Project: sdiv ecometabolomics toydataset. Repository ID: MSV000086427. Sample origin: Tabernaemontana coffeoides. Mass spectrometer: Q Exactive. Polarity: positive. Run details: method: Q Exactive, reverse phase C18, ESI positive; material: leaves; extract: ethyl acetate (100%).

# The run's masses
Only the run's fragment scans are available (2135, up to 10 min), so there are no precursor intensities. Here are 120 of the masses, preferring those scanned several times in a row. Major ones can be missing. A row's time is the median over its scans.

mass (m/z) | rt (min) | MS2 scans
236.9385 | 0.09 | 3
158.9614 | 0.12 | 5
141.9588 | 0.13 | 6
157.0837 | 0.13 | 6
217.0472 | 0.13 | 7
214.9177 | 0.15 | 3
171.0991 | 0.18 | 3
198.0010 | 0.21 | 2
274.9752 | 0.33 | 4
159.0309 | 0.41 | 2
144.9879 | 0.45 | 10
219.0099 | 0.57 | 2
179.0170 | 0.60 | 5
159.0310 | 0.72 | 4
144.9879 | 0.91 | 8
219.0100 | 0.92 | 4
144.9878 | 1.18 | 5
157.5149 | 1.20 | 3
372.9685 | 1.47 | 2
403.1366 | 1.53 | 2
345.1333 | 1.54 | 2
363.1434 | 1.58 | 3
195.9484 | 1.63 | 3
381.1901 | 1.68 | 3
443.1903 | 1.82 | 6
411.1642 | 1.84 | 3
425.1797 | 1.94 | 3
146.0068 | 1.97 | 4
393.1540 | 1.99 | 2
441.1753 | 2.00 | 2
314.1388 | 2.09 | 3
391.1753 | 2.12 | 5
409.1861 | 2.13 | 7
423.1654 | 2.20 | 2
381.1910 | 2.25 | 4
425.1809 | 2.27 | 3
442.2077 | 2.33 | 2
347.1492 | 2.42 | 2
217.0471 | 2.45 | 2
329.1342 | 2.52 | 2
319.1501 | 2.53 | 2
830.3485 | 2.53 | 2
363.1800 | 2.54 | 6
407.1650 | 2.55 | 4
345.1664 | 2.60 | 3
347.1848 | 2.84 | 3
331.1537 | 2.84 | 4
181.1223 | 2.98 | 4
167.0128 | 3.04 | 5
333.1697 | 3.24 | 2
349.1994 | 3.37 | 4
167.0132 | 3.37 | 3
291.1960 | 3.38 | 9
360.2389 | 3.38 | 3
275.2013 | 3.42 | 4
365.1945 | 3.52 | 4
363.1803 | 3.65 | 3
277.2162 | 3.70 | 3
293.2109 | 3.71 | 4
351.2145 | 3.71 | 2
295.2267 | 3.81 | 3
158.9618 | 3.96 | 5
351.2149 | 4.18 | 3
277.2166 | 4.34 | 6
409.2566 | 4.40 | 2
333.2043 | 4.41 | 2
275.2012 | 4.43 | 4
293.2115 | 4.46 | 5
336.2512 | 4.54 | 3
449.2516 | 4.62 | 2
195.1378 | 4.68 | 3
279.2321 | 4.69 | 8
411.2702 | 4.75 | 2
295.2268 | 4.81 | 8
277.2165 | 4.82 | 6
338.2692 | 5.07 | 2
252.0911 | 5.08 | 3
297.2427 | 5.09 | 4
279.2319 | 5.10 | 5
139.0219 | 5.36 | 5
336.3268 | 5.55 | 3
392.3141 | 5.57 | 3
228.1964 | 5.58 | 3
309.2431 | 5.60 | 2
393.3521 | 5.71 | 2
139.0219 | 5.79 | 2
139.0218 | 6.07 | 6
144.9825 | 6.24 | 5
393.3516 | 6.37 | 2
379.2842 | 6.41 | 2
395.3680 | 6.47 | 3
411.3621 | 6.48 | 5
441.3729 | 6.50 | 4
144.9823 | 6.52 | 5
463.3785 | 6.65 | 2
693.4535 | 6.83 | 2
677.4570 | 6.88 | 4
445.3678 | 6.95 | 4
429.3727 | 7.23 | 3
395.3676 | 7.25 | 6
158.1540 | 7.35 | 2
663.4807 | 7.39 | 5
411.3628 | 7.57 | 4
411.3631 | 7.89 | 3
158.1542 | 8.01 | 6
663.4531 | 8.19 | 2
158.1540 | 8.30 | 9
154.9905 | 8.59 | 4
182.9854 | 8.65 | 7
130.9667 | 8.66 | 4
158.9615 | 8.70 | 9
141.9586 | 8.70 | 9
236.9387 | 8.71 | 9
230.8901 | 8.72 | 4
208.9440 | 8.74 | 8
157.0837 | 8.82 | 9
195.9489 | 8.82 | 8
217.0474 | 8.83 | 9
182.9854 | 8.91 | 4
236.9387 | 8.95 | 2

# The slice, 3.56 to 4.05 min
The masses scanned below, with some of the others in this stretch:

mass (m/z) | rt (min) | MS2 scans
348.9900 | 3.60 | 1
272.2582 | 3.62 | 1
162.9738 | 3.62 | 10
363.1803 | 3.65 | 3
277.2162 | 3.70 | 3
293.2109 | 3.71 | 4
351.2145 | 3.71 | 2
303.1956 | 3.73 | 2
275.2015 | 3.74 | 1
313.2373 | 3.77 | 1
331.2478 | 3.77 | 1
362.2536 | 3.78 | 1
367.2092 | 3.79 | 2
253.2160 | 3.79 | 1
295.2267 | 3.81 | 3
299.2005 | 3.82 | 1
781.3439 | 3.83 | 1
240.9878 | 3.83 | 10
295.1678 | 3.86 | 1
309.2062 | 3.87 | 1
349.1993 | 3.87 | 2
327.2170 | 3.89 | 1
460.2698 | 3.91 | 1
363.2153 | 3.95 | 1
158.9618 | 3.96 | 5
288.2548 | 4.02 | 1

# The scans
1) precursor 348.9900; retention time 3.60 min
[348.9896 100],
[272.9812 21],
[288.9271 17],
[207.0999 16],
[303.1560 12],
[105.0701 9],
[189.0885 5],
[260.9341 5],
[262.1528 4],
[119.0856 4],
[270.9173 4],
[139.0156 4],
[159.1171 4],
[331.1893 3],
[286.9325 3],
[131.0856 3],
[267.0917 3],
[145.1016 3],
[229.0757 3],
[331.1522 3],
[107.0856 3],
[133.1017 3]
Fragments with one fitting formula: 145.1016 C11H13+, 133.1017 C10H13+, 105.0701 C8H9+. No formula scored well. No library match.

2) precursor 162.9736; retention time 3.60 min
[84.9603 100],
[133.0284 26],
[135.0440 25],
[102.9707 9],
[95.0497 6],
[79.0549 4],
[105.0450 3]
Likely calcium adduct ion: CaC3H7O3S+. Confidence 0.60.

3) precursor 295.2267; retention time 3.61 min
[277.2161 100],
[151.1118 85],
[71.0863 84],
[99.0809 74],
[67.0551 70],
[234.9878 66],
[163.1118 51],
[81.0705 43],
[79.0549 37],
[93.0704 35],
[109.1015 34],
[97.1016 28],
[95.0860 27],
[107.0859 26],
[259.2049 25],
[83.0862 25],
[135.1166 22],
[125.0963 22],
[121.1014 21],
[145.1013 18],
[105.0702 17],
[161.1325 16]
Composition C18H31O3+; not identified further. Confidence 1.00.
Fragment ions: 67.0551: C5H7+; 71.0863: C5H11+; 79.0549: C6H7+; 81.0705: C6H9+; 83.0862: C6H11+; 93.0704: C7H9+; 95.0860: C7H11+; 97.1016: C7H13+; 99.0809: C6H11O+; 105.0702: C8H9+; 107.0859: C8H11+; 109.1015: C8H13+; 121.1014: C9H13+; 125.0963: C8H13O+; 135.1166: C10H15+; 145.1013: C11H13+; 151.1118: C10H15O+; 161.1325: C12H17+; 163.1118: C11H15O+; 259.2049: C18H27O+ (2 H2O lost); 277.2161: C18H29O2+ (H2O lost)

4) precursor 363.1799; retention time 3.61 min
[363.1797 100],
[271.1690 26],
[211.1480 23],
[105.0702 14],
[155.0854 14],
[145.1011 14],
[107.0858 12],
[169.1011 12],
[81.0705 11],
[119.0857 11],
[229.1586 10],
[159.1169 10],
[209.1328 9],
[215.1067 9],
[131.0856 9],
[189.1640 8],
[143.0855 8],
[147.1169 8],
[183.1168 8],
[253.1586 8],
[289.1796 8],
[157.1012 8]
Ion C20H27O6+, likely [M+H]+ of C20H26O6; structure open. Confidence 0.80.
Fragment ions: 81.0705: C6H9+; 105.0702: C8H9+; 107.0858: C8H11+; 119.0857: C9H11+; 131.0856: C10H11+; 143.0855: C11H11+; 145.1011: C11H13+; 147.1169: C11H15+; 155.0854: C12H11+; 157.1012: C12H13+; 159.1169: C12H15+; 169.1011: C13H13+; 183.1168: C14H15+; 189.1640: C14H21+; 209.1328: C16H17+; 211.1480: C16H19+; 215.1067: C14H15O2+; 229.1586: C16H21O+; 253.1586: C18H21O+; 271.1690: C18H23O2+ (C2H4O4 lost); 289.1796: C18H25O3+ (C2H2O3 lost); 363.1797: C20H27O6+ (precursor)

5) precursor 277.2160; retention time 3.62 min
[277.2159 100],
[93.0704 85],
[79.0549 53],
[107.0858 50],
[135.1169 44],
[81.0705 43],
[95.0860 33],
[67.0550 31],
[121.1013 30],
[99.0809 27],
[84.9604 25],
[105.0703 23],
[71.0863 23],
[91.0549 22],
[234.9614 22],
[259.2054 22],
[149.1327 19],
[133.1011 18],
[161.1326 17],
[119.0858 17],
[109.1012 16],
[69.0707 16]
Composition C18H29O2+; not identified further. Confidence 1.00.
Fragment ions: 67.0550: C5H7+; 69.0707: C5H9+; 71.0863: C5H11+; 79.0549: C6H7+; 81.0705: C6H9+; 91.0549: C7H7+; 93.0704: C7H9+; 95.0860: C7H11+; 99.0809: C6H11O+; 105.0703: C8H9+; 107.0858: C8H11+; 109.1012: C8H13+; 119.0858: C9H11+; 121.1013: C9H13+; 133.1011: C10H13+; 135.1169: C10H15+; 149.1327: C11H17+; 161.1326: C12H17+; 259.2054: C18H27O+ (H2O lost); 277.2159: C18H29O2+ (precursor)

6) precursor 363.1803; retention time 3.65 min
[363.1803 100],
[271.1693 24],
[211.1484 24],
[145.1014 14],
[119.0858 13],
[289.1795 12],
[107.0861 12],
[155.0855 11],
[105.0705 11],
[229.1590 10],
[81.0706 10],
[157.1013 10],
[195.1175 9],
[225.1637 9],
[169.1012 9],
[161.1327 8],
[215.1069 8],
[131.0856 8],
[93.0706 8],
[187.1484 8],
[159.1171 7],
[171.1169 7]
Ion C20H27O6+, likely [M+H]+ of C20H26O6; structure open. Confidence 0.86.
Fragment ions: 81.0706: C6H9+; 93.0706: C7H9+; 105.0705: C8H9+; 107.0861: C8H11+; 119.0858: C9H11+; 131.0856: C10H11+; 145.1014: C11H13+; 155.0855: C12H11+; 157.1013: C12H13+; 159.1171: C12H15+; 161.1327: C12H17+; 169.1012: C13H13+; 171.1169: C13H15+; 187.1484: C14H19+; 195.1175: C15H15+; 211.1484: C16H19+; 215.1069: C14H15O2+; 225.1637: C17H21+; 229.1590: C16H21O+; 271.1693: C18H23O2+ (C2H4O4 lost); 289.1795: C18H25O3+ (C2H2O3 lost); 363.1803: C20H27O6+ (precursor)

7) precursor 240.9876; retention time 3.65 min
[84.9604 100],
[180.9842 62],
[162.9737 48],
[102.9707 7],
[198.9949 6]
Likely inorganic or metal-containing ion. Confidence 0.80.

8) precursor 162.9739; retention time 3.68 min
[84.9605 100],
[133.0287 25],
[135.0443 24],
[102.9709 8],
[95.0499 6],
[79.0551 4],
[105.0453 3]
Likely calcium adduct ion: CaC3H7O3S+. Confidence 0.60.

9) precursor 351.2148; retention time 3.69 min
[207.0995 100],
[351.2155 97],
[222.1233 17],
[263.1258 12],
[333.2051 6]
Ion C18H32NaO5+, likely [M+Na]+ of C18H32O5; structure open. Confidence 0.96.
Fragment ions: 207.0995: C10H16NaO3+; 263.1258: C13H20NaO4+ (C5H12O lost); 333.2051: C18H30NaO4+ (H2O lost); 351.2155: C18H32NaO5+ (precursor)

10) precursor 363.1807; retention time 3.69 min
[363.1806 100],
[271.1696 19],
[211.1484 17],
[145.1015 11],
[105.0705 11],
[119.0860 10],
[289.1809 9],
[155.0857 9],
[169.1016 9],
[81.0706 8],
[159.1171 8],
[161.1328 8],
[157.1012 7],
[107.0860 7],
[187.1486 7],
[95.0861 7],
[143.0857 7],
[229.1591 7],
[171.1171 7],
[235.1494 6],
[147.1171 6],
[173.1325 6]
Ion C20H27O6+, likely [M+H]+ of C20H26O6; structure open. Confidence 0.86.
Fragment ions: 81.0706: C6H9+; 95.0861: C7H11+; 105.0705: C8H9+; 107.0860: C8H11+; 119.0860: C9H11+; 143.0857: C11H11+; 145.1015: C11H13+; 147.1171: C11H15+; 155.0857: C12H11+; 157.1012: C12H13+; 159.1171: C12H15+; 161.1328: C12H17+; 169.1016: C13H13+; 171.1171: C13H15+; 173.1325: C13H17+; 187.1486: C14H19+; 211.1484: C16H19+; 229.1591: C16H21O+; 235.1494: C18H19+; 271.1696: C18H23O2+ (C2H4O4 lost); 289.1809: C18H25O3+ (C2H2O3 lost); 363.1806: C20H27O6+ (precursor)

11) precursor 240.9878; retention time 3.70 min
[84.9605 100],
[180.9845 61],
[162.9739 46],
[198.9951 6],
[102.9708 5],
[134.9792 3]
Likely inorganic or metal-containing ion. Confidence 0.80.

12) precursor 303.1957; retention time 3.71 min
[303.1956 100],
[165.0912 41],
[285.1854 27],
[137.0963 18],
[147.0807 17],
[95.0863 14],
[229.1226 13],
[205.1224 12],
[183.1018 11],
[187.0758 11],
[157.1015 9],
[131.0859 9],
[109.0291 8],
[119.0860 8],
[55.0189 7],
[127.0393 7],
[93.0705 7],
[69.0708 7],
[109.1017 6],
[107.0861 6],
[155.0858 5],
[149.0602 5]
Composition C19H27O3+; not identified further. Confidence 1.00.
Fragment ions: 55.0189: C3H3O+; 69.0708: C5H9+; 93.0705: C7H9+; 95.0863: C7H11+; 107.0861: C8H11+; 109.0291: C6H5O2+; 109.1017: C8H13+; 119.0860: C9H11+; 127.0393: C6H7O3+; 131.0859: C10H11+; 137.0963: C9H13O+; 147.0807: C10H11O+; 149.0602: C9H9O2+; 155.0858: C12H11+; 157.1015: C12H13+; 165.0912: C10H13O2+; 183.1018: C10H15O3+; 187.0758: C12H11O2+; 205.1224: C13H17O2+ (C6H10O lost); 229.1226: C15H17O2+ (C4H10O lost); 285.1854: C19H25O2+ (H2O lost); 303.1956: C19H27O3+ (precursor)

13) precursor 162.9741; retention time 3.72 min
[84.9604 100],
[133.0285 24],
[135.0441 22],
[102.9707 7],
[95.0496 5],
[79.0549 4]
Likely calcium adduct ion: CaC3H7O3S+. Confidence 0.60.

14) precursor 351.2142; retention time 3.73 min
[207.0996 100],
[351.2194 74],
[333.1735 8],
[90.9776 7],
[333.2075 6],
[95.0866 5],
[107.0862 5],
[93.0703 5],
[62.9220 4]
Best ion formula, uncertain: C20H31O5+. This ion alone may not settle the call.

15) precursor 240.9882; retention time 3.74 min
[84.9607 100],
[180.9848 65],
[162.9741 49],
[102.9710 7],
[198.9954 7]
Likely inorganic or metal-containing ion. Confidence 0.80.

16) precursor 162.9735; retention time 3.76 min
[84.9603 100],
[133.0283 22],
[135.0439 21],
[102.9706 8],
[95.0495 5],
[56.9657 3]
Likely calcium adduct ion: CaC3H7O3S+. Confidence 0.60.

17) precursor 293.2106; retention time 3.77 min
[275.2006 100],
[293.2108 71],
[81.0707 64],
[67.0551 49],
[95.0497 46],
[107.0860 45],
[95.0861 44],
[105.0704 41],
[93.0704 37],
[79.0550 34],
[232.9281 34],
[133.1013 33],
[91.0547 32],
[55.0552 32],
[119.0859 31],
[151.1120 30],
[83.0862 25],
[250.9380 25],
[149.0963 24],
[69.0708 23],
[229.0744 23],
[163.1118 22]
Composition C18H29O3+; not identified further. Confidence 1.00. Likely class: Fatty Acyls.
Fragment ions: 55.0552: C4H7+; 67.0551: C5H7+; 69.0708: C5H9+; 79.0550: C6H7+; 81.0707: C6H9+; 83.0862: C6H11+; 91.0547: C7H7+; 93.0704: C7H9+; 95.0497: C6H7O+; 95.0861: C7H11+; 105.0704: C8H9+; 107.0860: C8H11+; 119.0859: C9H11+; 133.1013: C10H13+; 149.0963: C10H13O+; 151.1120: C10H15O+; 163.1118: C11H15O+; 275.2006: C18H27O2+ (H2O lost); 293.2108: C18H29O3+ (precursor)

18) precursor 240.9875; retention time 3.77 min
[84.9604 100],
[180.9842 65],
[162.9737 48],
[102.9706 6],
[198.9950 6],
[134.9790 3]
Likely inorganic or metal-containing ion. Confidence 0.80.

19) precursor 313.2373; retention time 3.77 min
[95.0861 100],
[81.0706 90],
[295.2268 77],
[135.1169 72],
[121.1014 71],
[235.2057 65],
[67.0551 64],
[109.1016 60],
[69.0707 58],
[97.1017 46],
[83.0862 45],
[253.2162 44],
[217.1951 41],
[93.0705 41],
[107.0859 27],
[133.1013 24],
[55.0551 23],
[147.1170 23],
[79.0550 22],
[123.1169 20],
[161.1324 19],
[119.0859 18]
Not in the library, but it fragments like FA 18:2;O offset by +15.9949 = +O. That gives C18H32O4 ([M+H]+). Reads as an extra oxygen (hydroxylated or oxidized form). The formula is firmer than the structure.
Fragment ions: 55.0551: C4H7+; 67.0551: C5H7+; 69.0707: C5H9+; 79.0550: C6H7+; 81.0706: C6H9+; 83.0862: C6H11+; 93.0705: C7H9+; 95.0861: C7H11+; 97.1017: C7H13+; 107.0859: C8H11+; 109.1016: C8H13+; 119.0859: C9H11+; 121.1014: C9H13+; 123.1169: C9H15+; 133.1013: C10H13+; 135.1169: C10H15+; 147.1170: C11H15+; 161.1324: C12H17+; 295.2268: C18H31O3+ (H2O lost)

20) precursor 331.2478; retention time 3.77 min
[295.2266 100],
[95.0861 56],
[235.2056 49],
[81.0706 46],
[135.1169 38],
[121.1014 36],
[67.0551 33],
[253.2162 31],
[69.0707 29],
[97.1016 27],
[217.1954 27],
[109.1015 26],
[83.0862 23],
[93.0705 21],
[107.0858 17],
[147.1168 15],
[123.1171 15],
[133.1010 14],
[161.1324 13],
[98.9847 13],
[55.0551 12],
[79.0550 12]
Ion C18H35O5+, likely [M+H]+ of C18H34O5; structure open. Confidence 0.99.
Fragment ions: 55.0551: C4H7+; 67.0551: C5H7+; 69.0707: C5H9+; 79.0550: C6H7+; 81.0706: C6H9+; 83.0862: C6H11+; 93.0705: C7H9+; 95.0861: C7H11+; 97.1016: C7H13+; 107.0858: C8H11+; 109.1015: C8H13+; 121.1014: C9H13+; 123.1171: C9H15+; 133.1010: C10H13+; 135.1169: C10H15+; 147.1168: C11H15+; 161.1324: C12H17+; 217.1954: C16H25+; 235.2056: C16H27O+; 253.2162: C16H29O2+ (C2H6O3 lost); 295.2266: C18H31O3+ (2 H2O lost)

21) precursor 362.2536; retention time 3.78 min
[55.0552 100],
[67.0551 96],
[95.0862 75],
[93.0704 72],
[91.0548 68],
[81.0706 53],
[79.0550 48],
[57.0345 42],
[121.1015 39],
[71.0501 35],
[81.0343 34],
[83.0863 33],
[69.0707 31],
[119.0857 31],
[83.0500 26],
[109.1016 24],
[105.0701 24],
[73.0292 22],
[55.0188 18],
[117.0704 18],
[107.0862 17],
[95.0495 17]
Ion C18H36NO6+, likely [M+NH4]+ of C18H32O6; structure open. Confidence 0.79.
Fragment ions: 55.0188: C3H3O+; 55.0552: C4H7+; 57.0345: C3H5O+; 67.0551: C5H7+; 69.0707: C5H9+; 71.0501: C4H7O+; 73.0292: C3H5O2+; 79.0550: C6H7+; 81.0343: C5H5O+; 81.0706: C6H9+; 83.0500: C5H7O+; 83.0863: C6H11+; 91.0548: C7H7+; 93.0704: C7H9+; 95.0495: C6H7O+; 95.0862: C7H11+; 105.0701: C8H9+; 107.0862: C8H11+; 109.1016: C8H13+; 117.0704: C9H9+; 119.0857: C9H11+; 121.1015: C9H13+

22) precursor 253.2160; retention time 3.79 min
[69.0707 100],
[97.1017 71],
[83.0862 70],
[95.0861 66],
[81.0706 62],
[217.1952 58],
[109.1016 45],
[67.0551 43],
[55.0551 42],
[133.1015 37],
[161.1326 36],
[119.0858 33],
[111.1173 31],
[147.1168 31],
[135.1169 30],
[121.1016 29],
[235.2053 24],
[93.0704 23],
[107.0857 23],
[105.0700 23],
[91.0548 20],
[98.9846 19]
Composition C16H29O2+; not identified further. Confidence 1.00. Likely class: Fatty Acyls.
Fragment ions: 55.0551: C4H7+; 67.0551: C5H7+; 69.0707: C5H9+; 81.0706: C6H9+; 83.0862: C6H11+; 91.0548: C7H7+; 93.0704: C7H9+; 95.0861: C7H11+; 97.1017: C7H13+; 105.0700: C8H9+; 107.0857: C8H11+; 109.1016: C8H13+; 111.1173: C8H15+; 119.0858: C9H11+; 121.1016: C9H13+; 133.1015: C10H13+; 135.1169: C10H15+; 217.1952: C16H25+ (2 H2O lost); 235.2053: C16H27O+ (H2O lost)

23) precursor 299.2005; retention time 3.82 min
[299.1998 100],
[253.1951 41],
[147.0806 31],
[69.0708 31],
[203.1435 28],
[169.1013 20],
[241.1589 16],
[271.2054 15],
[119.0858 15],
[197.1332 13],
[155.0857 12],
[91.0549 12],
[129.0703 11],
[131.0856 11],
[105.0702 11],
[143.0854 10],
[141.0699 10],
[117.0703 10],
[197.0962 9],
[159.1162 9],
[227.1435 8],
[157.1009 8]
Composition C20H27O2+; not identified further. Confidence 1.00. Likely class: Prenol lipids.
Fragment ions: 69.0708: C5H9+; 91.0549: C7H7+; 105.0702: C8H9+; 117.0703: C9H9+; 119.0858: C9H11+; 129.0703: C10H9+; 131.0856: C10H11+; 141.0699: C11H9+; 143.0854: C11H11+; 147.0806: C10H11O+; 155.0857: C12H11+; 157.1009: C12H13+; 159.1162: C12H15+; 169.1013: C13H13+; 197.0962: C14H13O+; 197.1332: C15H17+; 203.1435: C14H19O+ (C6H8O lost); 227.1435: C16H19O+ (C4H8O lost); 241.1589: C17H21O+ (C3H6O lost); 253.1951: C19H25+ (CH2O2 lost); 271.2054: C19H27O+ (CO lost); 299.1998: C20H27O2+ (precursor)
Structure candidates for C20H28O3 [M+H-H2O]+, most likely first: CC(C)(O)c1ccc2c(c1)CCC1C(C)(C(=O)O)CCCC21C, p=0.12; CC(C)c1ccc2c(c1)C(O)CC1C(C)(C(=O)O)CCCC21C, p=0.03; not listed, p=0.85

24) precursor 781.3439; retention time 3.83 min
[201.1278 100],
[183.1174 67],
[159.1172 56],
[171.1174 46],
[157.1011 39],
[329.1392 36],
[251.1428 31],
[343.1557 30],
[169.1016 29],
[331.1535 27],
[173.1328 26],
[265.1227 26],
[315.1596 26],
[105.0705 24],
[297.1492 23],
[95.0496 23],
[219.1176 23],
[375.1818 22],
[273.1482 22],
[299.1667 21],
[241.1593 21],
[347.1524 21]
Fragments with one fitting formula: 171.1174 C13H15+, 159.1172 C12H15+, 105.0705 C8H9+. No formula scored well. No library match.

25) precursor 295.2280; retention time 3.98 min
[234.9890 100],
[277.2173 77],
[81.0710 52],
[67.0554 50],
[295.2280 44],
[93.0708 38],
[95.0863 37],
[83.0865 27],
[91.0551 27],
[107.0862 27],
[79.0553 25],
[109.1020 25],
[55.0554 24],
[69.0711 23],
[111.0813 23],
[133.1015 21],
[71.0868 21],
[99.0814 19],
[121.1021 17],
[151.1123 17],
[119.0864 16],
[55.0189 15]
This mass peaks at the same time as that of scan 19, and the two masses fit one molecule, C18H32O4, as [M+H]+ there and [M+H-H2O]+ here. So this ion is probably C18H31O3+.
Fragment ions: 55.0189: C3H3O+; 55.0554: C4H7+; 67.0554: C5H7+; 69.0711: C5H9+; 71.0868: C5H11+; 79.0553: C6H7+; 81.0710: C6H9+; 83.0865: C6H11+; 91.0551: C7H7+; 93.0708: C7H9+; 95.0863: C7H11+; 99.0814: C6H11O+; 107.0862: C8H11+; 109.1020: C8H13+; 111.0813: C7H11O+; 119.0864: C9H11+; 121.1021: C9H13+; 133.1015: C10H13+; 151.1123: C10H15O+; 277.2173: C18H29O2+ (H2O lost); 295.2280: C18H31O3+ (precursor)

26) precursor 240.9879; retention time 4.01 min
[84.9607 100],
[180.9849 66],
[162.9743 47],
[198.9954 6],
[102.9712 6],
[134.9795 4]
Likely inorganic or metal-containing ion. Confidence 0.80.

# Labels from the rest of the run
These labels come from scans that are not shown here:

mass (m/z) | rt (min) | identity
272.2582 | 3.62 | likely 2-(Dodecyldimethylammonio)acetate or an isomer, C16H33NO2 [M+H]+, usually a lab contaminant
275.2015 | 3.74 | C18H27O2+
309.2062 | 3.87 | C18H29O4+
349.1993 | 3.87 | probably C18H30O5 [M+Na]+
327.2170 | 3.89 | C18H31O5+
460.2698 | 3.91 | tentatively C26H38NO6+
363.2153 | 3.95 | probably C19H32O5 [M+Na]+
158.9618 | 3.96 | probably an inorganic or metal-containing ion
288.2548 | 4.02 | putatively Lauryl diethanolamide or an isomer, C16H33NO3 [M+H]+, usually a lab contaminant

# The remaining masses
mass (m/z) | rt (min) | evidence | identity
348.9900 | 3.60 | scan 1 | unknown
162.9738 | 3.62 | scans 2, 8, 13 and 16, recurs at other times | probably a calcium adduct ion (perhaps background, or a peak's tail)
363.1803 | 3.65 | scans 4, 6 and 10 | probably C20H26O6 [M+H]+
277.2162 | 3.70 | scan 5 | C18H29O2+
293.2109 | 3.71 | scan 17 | C18H29O3+
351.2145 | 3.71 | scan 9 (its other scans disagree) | probably C18H32O5 [M+Na]+
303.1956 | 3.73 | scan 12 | C19H27O3+
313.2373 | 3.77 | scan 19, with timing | probably [M+H-H2O]+ of the molecule that gives 331.2478 (C18H34O5)
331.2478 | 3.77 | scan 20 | probably C18H34O5 [M+H]+
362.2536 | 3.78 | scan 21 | probably C18H32O6 [M+NH4]+
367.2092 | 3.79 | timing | probably [M+Na]+ of the molecule that gives 362.2536 (C18H32O6)
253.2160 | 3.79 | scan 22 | C16H29O2+
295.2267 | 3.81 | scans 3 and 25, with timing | probably [M+H-2H2O]+ of the molecule that gives 331.2478 (C18H34O5)
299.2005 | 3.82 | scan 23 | C20H27O2+
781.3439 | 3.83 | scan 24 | unknown
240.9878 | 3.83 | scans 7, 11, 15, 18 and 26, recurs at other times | probably an inorganic or metal-containing ion (perhaps background, or a peak's tail)
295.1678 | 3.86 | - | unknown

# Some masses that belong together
- At 3.77 min, 3 masses probably come from one molecule, C18H34O5: 331.2478 [M+H]+, 313.2373 [M+H-H2O]+ and 295.2267 [M+H-2H2O]+.
- At 3.78 min, 2 masses probably come from one molecule, C18H32O6: 362.2536 [M+NH4]+ and 367.2092 [M+Na]+.